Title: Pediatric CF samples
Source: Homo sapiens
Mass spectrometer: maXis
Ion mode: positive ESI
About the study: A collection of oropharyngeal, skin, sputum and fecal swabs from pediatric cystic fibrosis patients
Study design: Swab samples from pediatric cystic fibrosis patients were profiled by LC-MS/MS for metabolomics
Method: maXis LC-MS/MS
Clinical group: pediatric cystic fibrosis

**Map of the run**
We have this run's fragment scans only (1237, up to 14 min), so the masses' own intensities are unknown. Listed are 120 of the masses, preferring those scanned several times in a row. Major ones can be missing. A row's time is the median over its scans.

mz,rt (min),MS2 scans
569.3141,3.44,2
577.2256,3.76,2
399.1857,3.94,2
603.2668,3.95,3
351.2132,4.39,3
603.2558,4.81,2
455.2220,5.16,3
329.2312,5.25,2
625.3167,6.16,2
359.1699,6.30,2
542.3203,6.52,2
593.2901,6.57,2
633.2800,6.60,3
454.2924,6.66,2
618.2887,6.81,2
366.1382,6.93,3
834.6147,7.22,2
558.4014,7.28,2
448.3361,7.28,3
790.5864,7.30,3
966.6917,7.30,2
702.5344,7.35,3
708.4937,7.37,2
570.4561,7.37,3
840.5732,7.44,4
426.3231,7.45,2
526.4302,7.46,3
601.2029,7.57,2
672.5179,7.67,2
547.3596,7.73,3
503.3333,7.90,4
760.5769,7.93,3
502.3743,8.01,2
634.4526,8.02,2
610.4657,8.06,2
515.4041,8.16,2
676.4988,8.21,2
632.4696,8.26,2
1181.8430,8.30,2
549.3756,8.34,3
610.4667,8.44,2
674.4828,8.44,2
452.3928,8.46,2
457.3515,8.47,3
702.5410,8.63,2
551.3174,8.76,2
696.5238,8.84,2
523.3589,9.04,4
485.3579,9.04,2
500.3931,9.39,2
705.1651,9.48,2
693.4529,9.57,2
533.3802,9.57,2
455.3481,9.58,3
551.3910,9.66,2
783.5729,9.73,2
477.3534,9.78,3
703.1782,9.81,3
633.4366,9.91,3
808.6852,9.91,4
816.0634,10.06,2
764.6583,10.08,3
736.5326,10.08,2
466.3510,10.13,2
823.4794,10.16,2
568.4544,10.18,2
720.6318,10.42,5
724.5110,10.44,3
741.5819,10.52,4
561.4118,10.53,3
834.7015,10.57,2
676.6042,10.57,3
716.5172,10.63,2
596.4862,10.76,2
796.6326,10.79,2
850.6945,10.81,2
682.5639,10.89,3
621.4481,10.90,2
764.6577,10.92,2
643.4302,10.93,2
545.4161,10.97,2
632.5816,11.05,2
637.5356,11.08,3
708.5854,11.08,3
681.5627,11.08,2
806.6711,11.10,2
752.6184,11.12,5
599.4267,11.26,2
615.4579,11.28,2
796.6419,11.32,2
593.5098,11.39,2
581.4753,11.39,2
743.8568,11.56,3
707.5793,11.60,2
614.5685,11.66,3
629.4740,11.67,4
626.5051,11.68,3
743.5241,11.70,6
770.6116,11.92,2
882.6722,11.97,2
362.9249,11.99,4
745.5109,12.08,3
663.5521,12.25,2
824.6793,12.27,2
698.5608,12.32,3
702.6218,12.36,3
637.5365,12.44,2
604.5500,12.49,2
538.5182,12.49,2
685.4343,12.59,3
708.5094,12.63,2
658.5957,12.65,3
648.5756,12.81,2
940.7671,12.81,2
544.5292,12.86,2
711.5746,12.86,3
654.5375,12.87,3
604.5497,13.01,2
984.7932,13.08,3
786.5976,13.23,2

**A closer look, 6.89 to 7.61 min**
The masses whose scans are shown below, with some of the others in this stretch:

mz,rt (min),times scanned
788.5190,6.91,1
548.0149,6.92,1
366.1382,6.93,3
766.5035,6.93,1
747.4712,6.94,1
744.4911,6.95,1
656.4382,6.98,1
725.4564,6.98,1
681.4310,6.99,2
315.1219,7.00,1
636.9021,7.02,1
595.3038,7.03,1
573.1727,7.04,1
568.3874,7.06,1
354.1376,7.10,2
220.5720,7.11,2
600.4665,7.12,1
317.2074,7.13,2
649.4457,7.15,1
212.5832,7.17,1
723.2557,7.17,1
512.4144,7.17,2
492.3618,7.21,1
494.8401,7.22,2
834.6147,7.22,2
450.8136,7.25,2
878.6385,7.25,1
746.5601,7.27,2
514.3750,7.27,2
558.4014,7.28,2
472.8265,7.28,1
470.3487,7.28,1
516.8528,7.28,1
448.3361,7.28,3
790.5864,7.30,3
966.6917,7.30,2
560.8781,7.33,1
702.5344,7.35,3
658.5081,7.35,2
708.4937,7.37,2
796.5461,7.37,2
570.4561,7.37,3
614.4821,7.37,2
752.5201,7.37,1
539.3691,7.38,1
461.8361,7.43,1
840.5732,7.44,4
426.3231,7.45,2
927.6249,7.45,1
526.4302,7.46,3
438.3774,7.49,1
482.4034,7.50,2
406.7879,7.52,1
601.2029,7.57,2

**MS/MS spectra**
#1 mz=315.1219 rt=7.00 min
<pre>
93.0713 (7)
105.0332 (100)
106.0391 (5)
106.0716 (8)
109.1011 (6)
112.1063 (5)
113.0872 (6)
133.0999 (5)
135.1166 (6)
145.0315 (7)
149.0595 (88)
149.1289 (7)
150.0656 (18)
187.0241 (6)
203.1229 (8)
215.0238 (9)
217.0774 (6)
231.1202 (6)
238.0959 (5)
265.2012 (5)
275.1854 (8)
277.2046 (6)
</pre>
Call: Tentatively Diethylene glycol dibenzoate, O=C(OCCOCCOC(=O)c1ccccc1)c1ccccc1 (C18H18O5, [M+H]+). Likely class: Benzene and substituted derivatives.
Candidates for C18H18O5 [M+H]+, with the chance of each: 0.65 Diethylene glycol dibenzoate, O=C(OCCOCCOC(=O)c1ccccc1)c1ccccc1; 0.35 something else
Annotated peaks: 149.0595 C9H9O2+ loss of C9H10O3; 135.1166 C10H15+ loss of C8H4O5; 133.0999 C10H13+ loss of C8H6O5; 109.1011 C8H13+; 105.0332 C7H5O+

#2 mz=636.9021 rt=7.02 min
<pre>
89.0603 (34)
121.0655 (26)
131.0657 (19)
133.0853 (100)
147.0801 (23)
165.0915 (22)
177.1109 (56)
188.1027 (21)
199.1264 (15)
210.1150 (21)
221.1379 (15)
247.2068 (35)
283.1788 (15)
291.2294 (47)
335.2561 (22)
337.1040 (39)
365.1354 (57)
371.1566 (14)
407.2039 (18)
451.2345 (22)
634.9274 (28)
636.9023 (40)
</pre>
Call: Low-mass fragments fit 89.0603 C4H9O2+. Often a marker: 89.0603 (polyethylene glycol unit); isomers are possible. Formula: undetermined. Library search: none.

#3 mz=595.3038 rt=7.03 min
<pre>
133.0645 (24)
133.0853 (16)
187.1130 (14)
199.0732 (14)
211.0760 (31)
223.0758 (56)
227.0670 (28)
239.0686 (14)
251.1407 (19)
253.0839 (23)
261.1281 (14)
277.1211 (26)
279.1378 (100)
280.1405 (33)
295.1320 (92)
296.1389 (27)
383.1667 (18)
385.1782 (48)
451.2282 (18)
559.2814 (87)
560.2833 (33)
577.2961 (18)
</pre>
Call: Losses from the precursor: 2 H2O to 559.2814. Formula: undetermined. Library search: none.

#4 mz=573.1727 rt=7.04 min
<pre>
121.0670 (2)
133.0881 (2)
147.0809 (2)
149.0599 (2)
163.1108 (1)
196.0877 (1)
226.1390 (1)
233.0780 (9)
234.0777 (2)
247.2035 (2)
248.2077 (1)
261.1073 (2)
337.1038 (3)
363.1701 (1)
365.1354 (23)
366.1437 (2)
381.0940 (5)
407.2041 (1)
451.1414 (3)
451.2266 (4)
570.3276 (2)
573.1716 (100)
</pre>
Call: C30H30NaO10+; most likely C30H30O10 as [M+Na]+. No structure assigned.
Candidates for C30H30O10 [M+Na]+, with the chance of each: 0.21 O=C(OCCOCCOC(=O)c1ccccc1C(=O)OCCOCCOC(=O)c1ccccc1)c1ccccc1 (in silico); 0.79 something else
Annotated peaks: 573.1716 precursor; 363.1701 C25H24NaO+; 337.1038 C18H18NaO5+; 233.0780 C11H14NaO4+; 163.1108 C11H15O+; 149.0599 C9H9O2+; 147.0809 C10H11O+

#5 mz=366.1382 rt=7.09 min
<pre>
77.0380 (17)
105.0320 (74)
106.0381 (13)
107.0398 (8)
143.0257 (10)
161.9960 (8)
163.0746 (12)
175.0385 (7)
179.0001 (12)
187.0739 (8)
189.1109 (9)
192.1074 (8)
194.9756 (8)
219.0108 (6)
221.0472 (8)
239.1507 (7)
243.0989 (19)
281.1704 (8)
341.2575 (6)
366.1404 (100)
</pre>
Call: Best ion formula, uncertain: C14H24NO10+. May be an in-source fragment.

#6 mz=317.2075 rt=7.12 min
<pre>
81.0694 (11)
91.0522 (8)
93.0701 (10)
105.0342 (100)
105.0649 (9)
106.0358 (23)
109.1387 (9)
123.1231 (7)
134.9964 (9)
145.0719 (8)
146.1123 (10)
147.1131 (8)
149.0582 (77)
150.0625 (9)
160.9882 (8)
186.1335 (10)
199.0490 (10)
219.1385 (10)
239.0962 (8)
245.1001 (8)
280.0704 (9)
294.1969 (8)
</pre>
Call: Ion formula C18H30NaO3+; adduct and structure open. Another ion of the same compound would help confirm this.

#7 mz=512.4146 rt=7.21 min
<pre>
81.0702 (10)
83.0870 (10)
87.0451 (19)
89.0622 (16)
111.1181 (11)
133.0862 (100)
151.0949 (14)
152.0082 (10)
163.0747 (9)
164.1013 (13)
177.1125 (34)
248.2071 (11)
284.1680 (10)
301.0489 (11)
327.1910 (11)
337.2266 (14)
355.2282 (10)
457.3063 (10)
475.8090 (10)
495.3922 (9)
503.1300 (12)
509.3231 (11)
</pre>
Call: Best ion formula, uncertain: C26H58NO8+.

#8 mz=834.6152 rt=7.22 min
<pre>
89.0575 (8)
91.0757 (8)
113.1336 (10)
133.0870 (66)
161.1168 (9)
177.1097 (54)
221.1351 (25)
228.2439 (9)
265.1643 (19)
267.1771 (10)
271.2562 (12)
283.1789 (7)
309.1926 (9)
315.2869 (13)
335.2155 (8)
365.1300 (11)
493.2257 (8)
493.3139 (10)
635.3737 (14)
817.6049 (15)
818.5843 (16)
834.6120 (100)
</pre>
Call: Best ion formula, uncertain: C41H88NO15+. This scan alone may not settle the call.

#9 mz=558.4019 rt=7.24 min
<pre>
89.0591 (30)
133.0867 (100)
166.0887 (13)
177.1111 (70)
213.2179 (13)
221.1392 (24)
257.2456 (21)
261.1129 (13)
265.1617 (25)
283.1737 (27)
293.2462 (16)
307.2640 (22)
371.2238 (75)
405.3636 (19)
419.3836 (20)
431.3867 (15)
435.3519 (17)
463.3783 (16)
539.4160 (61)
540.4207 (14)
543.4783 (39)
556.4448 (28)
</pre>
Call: Low-mass fragments fit 89.0591 C4H9O2+. Often a marker: 89.0591 (polyethylene glycol unit); isomers are possible. Formula: undetermined. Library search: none.

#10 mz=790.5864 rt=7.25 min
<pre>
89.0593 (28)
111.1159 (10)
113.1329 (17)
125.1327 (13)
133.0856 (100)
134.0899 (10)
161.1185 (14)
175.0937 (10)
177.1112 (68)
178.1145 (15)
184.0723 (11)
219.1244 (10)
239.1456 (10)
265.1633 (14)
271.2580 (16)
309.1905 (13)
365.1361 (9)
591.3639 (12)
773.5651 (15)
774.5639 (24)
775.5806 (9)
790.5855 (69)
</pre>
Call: C39H84NO14+; most likely C39H80O14 as [M+NH4]+. No structure assigned.
Candidates for C39H80O14 [M+NH4]+, with the chance of each: 0.20 CCCCCCCCCCCCCOCCOCCOCCOCCOCCOCCOCCOCCOCCOCCOCCOCCOCCO; 0.80 something else
Annotated peaks: 790.5855 precursor; 309.1905 C14H29O7+; 265.1633 C12H25O6+; 177.1112 C8H17O4+; 161.1185 C11H15N+•; 133.0856 C6H13O3+; 125.1327 C9H17+; 113.1329 C8H17+; 111.1159 C8H15+; 89.0593 C4H9O2+

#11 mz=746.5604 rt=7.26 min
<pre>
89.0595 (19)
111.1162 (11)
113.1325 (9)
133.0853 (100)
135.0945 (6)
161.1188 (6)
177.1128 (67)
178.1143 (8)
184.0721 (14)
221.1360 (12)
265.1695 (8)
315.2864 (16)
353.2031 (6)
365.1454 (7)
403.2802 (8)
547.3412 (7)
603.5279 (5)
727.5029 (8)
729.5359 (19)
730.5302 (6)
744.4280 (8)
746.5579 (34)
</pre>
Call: C37H80NO13+; most likely C37H76O13 as [M+NH4]+. No structure assigned. Likely class: Organooxygen compounds.
Candidates for C37H76O13 [M+NH4]+, with the chance of each: 0.29 CCCCCCCCCCCCCOCCOCCOCCOCCOCCOCCOCCOCCOCCOCCOCCOCCO; 0.04 CC(C)CCCCCCCCCCOCCOCCOCCOCCOCCOCCOCCOCCOCCOCCOCCOCCO; 0.67 something else
Annotated peaks: 746.5579 precursor; 730.5302 C36H76NO13+ loss of CH4; 729.5359 C37H77O13+ loss of NH3; 133.0853 C6H13O3+; 113.1325 C8H17+; 111.1162 C8H15+; 89.0595 C4H9O2+

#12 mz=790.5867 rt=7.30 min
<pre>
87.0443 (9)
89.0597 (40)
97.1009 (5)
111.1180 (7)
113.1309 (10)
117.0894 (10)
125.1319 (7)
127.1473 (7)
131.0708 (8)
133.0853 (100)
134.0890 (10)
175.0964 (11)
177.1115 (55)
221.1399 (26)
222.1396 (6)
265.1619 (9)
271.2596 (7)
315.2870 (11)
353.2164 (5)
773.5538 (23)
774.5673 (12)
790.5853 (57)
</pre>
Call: Best ion formula, uncertain: C39H84NO14+.
Annotated peaks: 790.5853 precursor; 353.2164 C16H33O8+; 315.2870 C19H39O3+; 221.1399 C13H19NO2+•; 177.1115 C8H17O4+; 175.0964 C8H15O4+; 133.0853 C6H13O3+; 131.0708 C6H11O3+; 127.1473 C9H19+; 125.1319 C9H17+; 97.1009 C7H13+; 89.0597 C4H9O2+; 87.0443 C4H7O2+

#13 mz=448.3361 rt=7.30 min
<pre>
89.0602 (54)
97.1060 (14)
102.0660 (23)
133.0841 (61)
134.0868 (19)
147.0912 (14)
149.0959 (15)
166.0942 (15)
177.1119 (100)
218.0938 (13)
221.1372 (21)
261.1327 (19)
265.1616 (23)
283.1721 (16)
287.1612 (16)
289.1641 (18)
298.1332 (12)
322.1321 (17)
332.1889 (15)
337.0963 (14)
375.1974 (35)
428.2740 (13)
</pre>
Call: Low-mass fragments fit 149.0959 C10H13O+, 147.0912 C9H11N2+, 89.0602 C4H9O2+. Often a marker: 89.0602 (polyethylene glycol unit); isomers are possible. Formula: undetermined. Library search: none.

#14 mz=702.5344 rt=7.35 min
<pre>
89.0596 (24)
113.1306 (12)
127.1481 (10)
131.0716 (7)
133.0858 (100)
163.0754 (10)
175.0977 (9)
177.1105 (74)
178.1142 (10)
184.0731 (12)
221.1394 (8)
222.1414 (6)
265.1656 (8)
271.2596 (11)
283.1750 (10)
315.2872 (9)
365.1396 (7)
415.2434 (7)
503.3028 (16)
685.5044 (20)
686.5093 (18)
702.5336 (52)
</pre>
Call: C35H76NO12+; most likely C35H72O12 as [M+NH4]+. No structure assigned.
Candidates for C35H72O12 [M+NH4]+, with the chance of each: 0.32 CCCCCCCCCCCCCOCCOCCOCCOCCOCCOCCOCCOCCOCCOCCOCCO; 0.04 CC(C)CCCCCCCCCCOCCOCCOCCOCCOCCOCCOCCOCCOCCOCCOCCO; 0.64 something else
Annotated peaks: 702.5336 precursor; 685.5044 C35H73O12+ loss of NH3; 503.3028 C22H47O12+ loss of C13H29N; 315.2872 C19H39O3+; 283.1750 C12H27O7+; 163.0754 C10H11O2+; 133.0858 C6H13O3+; 127.1481 C9H19+; 89.0596 C4H9O2+

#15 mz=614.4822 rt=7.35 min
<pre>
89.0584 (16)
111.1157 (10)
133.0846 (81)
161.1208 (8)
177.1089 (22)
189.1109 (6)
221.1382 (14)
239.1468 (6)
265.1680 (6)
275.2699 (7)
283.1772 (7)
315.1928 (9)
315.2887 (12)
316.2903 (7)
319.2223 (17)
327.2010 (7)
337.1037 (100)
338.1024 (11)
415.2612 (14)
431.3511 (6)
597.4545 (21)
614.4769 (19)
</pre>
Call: Best ion formula, uncertain: C31H68NO10+.

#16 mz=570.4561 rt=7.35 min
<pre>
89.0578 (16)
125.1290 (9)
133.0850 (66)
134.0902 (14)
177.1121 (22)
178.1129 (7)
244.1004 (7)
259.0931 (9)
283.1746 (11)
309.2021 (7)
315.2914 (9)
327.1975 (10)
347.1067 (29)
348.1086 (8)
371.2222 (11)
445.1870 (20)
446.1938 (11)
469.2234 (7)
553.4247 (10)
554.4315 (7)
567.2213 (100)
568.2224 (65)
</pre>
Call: Best ion formula, uncertain: C29H64NO9+. This scan alone may not settle the call. Much of the strong signal is not assigned to this ion.

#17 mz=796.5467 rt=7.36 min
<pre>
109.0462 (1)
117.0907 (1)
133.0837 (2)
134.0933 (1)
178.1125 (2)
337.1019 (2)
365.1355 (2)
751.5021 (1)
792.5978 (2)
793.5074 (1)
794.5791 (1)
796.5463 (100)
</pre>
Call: Best ion formula, uncertain: C44H79NO9P+. This scan alone may not settle the call.

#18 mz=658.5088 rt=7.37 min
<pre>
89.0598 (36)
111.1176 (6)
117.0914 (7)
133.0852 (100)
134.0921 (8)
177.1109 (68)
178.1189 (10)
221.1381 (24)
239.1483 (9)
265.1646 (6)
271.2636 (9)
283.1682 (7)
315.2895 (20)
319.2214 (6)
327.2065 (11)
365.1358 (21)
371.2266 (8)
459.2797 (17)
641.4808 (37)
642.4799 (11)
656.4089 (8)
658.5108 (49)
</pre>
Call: Tentatively C13-Alcohol-10-ethoxylate, CCCCCCCCCCCCCOCCOCCOCCOCCOCCOCCOCCOCCOCCOCCO or a related isomer (C33H68O11, [M+NH4]+). Likely class: Organooxygen compounds.
Candidates for C33H68O11 [M+NH4]+, with the chance of each: 0.40 C13-Alcohol-10-ethoxylate, CCCCCCCCCCCCCOCCOCCOCCOCCOCCOCCOCCOCCOCCOCCO; 0.07 CC(C)CCCCCCCCCCOCCOCCOCCOCCOCCOCCOCCOCCOCCOCCO; 0.53 something else
Annotated peaks: 658.5108 precursor; 642.4799 C32H68NO11+ loss of CH4; 641.4808 C33H69O11+ loss of NH3; 459.2797 C20H43O11+ loss of C13H29N; 371.2266 C16H35O9+; 315.2895 C19H39O3+; 283.1682 C19H23O2+; 271.2636 C17H35O2+; 265.1646 C12H25O6+; 239.1483 C10H23O6+; 221.1381 C10H21O5+; 177.1109 C8H17O4+; 133.0852 C6H13O3+; 117.0914 C6H13O2+; 89.0598 C4H9O2+

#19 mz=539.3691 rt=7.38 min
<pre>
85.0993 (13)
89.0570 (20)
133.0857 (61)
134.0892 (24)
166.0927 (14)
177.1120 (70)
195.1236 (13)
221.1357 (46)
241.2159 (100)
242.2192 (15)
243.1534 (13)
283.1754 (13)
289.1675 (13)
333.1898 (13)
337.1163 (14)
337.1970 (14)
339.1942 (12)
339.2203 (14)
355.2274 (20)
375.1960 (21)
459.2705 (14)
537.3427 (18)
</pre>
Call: Low-mass fragments fit 133.0857 C6H13O3+. Often a marker: 133.0857 (polyethylene glycol unit); isomers are possible. Formula: undetermined. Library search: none.

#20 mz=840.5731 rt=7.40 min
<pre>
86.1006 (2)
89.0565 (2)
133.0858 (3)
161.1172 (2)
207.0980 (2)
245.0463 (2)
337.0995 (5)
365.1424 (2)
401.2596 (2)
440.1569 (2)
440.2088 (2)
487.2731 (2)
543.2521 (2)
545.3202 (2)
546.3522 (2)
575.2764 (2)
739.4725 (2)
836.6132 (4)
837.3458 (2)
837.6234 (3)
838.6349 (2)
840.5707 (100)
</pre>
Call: Low-mass fragments fit 161.1172 C8H17O3+, 133.0858 C6H13O3+. Often a marker: 133.0858 (polyethylene glycol unit); isomers are possible. Formula: undetermined. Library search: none.

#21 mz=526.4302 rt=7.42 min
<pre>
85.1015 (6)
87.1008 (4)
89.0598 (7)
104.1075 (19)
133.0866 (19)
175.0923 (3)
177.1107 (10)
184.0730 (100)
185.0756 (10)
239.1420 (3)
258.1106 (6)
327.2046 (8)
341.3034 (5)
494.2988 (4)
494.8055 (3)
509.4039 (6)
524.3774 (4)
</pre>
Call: Low-mass fragments fit 104.1075 C5H14NO+, 89.0598 C4H9O2+, 85.1015 C6H13+. Often a marker: 104.1075 (choline); isomers are possible. Formula: undetermined. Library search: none.

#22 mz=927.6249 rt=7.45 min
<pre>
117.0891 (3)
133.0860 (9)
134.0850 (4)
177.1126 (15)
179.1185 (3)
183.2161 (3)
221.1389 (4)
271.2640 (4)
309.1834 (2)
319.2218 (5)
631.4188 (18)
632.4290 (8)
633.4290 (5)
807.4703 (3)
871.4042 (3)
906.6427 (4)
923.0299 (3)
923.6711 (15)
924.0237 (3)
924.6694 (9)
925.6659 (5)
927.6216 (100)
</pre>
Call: Low-mass fragments fit 133.0860 C6H13O3+. Often a marker: 133.0860 (polyethylene glycol unit); isomers are possible. Formula: undetermined. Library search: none.

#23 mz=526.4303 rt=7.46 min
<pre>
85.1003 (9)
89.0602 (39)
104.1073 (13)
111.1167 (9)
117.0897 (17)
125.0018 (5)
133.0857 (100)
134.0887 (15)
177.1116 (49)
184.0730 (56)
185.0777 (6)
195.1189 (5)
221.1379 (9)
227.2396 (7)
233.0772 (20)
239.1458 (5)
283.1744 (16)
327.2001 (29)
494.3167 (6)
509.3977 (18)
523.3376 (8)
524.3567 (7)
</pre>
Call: Low-mass fragments fit 133.0857 C6H13O3+, 111.1167 C8H15+, 104.1073 C5H14NO+, 89.0602 C4H9O2+, 85.1003 C6H13+. Often a marker: 133.0857 (polyethylene glycol unit), 89.0602 (polyethylene glycol unit); isomers are possible. Formula: undetermined. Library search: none.

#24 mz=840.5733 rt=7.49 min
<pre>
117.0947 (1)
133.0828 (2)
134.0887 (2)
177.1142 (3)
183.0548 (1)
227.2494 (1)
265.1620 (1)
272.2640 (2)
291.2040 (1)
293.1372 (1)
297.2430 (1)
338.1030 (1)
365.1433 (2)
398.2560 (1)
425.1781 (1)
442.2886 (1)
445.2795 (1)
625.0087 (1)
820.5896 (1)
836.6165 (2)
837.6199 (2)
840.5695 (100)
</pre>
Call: Best ion formula, uncertain: C46H83NO10P+. This scan alone may not settle the call.

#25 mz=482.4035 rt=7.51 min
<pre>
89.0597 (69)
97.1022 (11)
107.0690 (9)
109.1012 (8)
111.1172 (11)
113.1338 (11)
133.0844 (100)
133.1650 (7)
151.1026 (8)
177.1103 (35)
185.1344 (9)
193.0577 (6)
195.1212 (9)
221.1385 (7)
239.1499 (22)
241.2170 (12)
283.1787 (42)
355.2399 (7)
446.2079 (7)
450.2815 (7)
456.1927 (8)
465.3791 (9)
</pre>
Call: Ion formula C25H56NO7+; adduct and structure open. This scan alone may not settle the call. Much of the strong signal is not assigned to this ion.

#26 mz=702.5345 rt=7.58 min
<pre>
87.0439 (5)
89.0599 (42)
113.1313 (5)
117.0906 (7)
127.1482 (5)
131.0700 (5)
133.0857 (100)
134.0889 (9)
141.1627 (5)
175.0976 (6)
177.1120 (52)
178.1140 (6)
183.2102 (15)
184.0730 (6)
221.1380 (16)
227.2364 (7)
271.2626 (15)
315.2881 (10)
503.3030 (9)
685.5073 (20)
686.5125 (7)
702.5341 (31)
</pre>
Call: C35H76NO12+; most likely C35H72O12 as [M+NH4]+. No structure assigned.
Candidates for C35H72O12 [M+NH4]+, with the chance of each: 0.32 CCCCCCCCCCCCCOCCOCCOCCOCCOCCOCCOCCOCCOCCOCCOCCO; 0.04 CC(C)CCCCCCCCCCOCCOCCOCCOCCOCCOCCOCCOCCOCCOCCOCCO; 0.64 something else
Annotated peaks: 702.5341 precursor; 685.5073 C35H73O12+ loss of NH3; 503.3030 C22H47O12+ loss of C13H29N; 315.2881 C19H39O3+; 271.2626 C17H35O2+; 227.2364 C15H31O+; 221.1380 C10H21O5+; 183.2102 C13H27+; 177.1120 C8H17O4+; 141.1627 C10H21+; 133.0857 C6H13O3+; 131.0700 C6H11O3+; 127.1482 C9H19+; 117.0906 C6H13O2+; 113.1313 C8H17+; 89.0599 C4H9O2+; 87.0439 C4H7O2+

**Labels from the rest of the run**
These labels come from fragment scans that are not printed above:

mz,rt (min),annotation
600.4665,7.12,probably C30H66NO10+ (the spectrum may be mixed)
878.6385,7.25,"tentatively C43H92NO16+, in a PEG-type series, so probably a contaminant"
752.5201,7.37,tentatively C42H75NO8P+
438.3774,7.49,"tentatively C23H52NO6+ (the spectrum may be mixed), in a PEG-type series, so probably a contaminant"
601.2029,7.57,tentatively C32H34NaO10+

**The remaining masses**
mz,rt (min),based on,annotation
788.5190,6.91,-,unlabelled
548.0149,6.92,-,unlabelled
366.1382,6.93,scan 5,tentatively C14H24NO10+
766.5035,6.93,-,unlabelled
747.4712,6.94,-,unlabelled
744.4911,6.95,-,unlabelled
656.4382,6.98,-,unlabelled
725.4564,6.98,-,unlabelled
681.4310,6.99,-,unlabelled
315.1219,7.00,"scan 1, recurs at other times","tentatively Diethylene glycol dibenzoate, C18H18O5 [M+H]+, usually a lab contaminant (perhaps background, or a peak's tail)"
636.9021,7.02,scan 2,unlabelled
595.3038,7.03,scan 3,unlabelled
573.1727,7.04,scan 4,probably C30H30O10 [M+Na]+
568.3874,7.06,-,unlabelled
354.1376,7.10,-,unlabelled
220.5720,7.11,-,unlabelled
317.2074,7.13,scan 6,probably C18H30NaO3+
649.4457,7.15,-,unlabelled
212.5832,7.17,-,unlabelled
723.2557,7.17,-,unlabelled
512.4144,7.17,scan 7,tentatively C26H58NO8+
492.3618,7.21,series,"likely a PEG-type polymer or detergent, in a series with steps of C2H4O"
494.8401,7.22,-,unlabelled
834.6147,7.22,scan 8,"tentatively C41H88NO15+, in a PEG-type series, so probably a contaminant"
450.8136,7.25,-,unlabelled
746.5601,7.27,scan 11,"probably C37H76O13 [M+NH4]+, in a PEG-type series, so probably a contaminant"
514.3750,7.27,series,"likely a PEG-type polymer or detergent, in a series with steps of C2H4O"
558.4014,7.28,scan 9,unlabelled
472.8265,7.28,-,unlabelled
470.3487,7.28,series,"likely a PEG-type polymer or detergent, in a series with steps of C2H4O"
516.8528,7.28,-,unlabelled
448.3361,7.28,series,"likely a PEG-type polymer or detergent, in a series with steps of C2H4O"
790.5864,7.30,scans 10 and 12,"probably C39H80O14 [M+NH4]+, in a PEG-type series, so probably a contaminant"
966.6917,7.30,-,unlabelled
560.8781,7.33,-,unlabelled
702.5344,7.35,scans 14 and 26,"probably C35H72O12 [M+NH4]+, in a PEG-type series, so probably a contaminant"
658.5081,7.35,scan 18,"tentatively C13-Alcohol-10-ethoxylate or an isomer, C33H68O11 [M+NH4]+, usually a lab contaminant"
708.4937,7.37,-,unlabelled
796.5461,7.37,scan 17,tentatively C44H79NO9P+
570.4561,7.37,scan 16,"tentatively C29H64NO9+ (the spectrum may be mixed), in a PEG-type series, so probably a contaminant"
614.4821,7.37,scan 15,"tentatively C31H68NO10+, in a PEG-type series, so probably a contaminant"
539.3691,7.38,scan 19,unlabelled
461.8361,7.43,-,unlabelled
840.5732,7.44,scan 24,tentatively C46H83NO10P+
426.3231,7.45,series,"likely a PEG-type polymer or detergent, in a series with steps of C2H4O"
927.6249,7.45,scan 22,unlabelled
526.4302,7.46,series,"likely a PEG-type polymer or detergent, in a series with steps of C2H4O"
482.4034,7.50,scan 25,"probably C25H56NO7+ (the spectrum may be mixed), in a PEG-type series, so probably a contaminant"
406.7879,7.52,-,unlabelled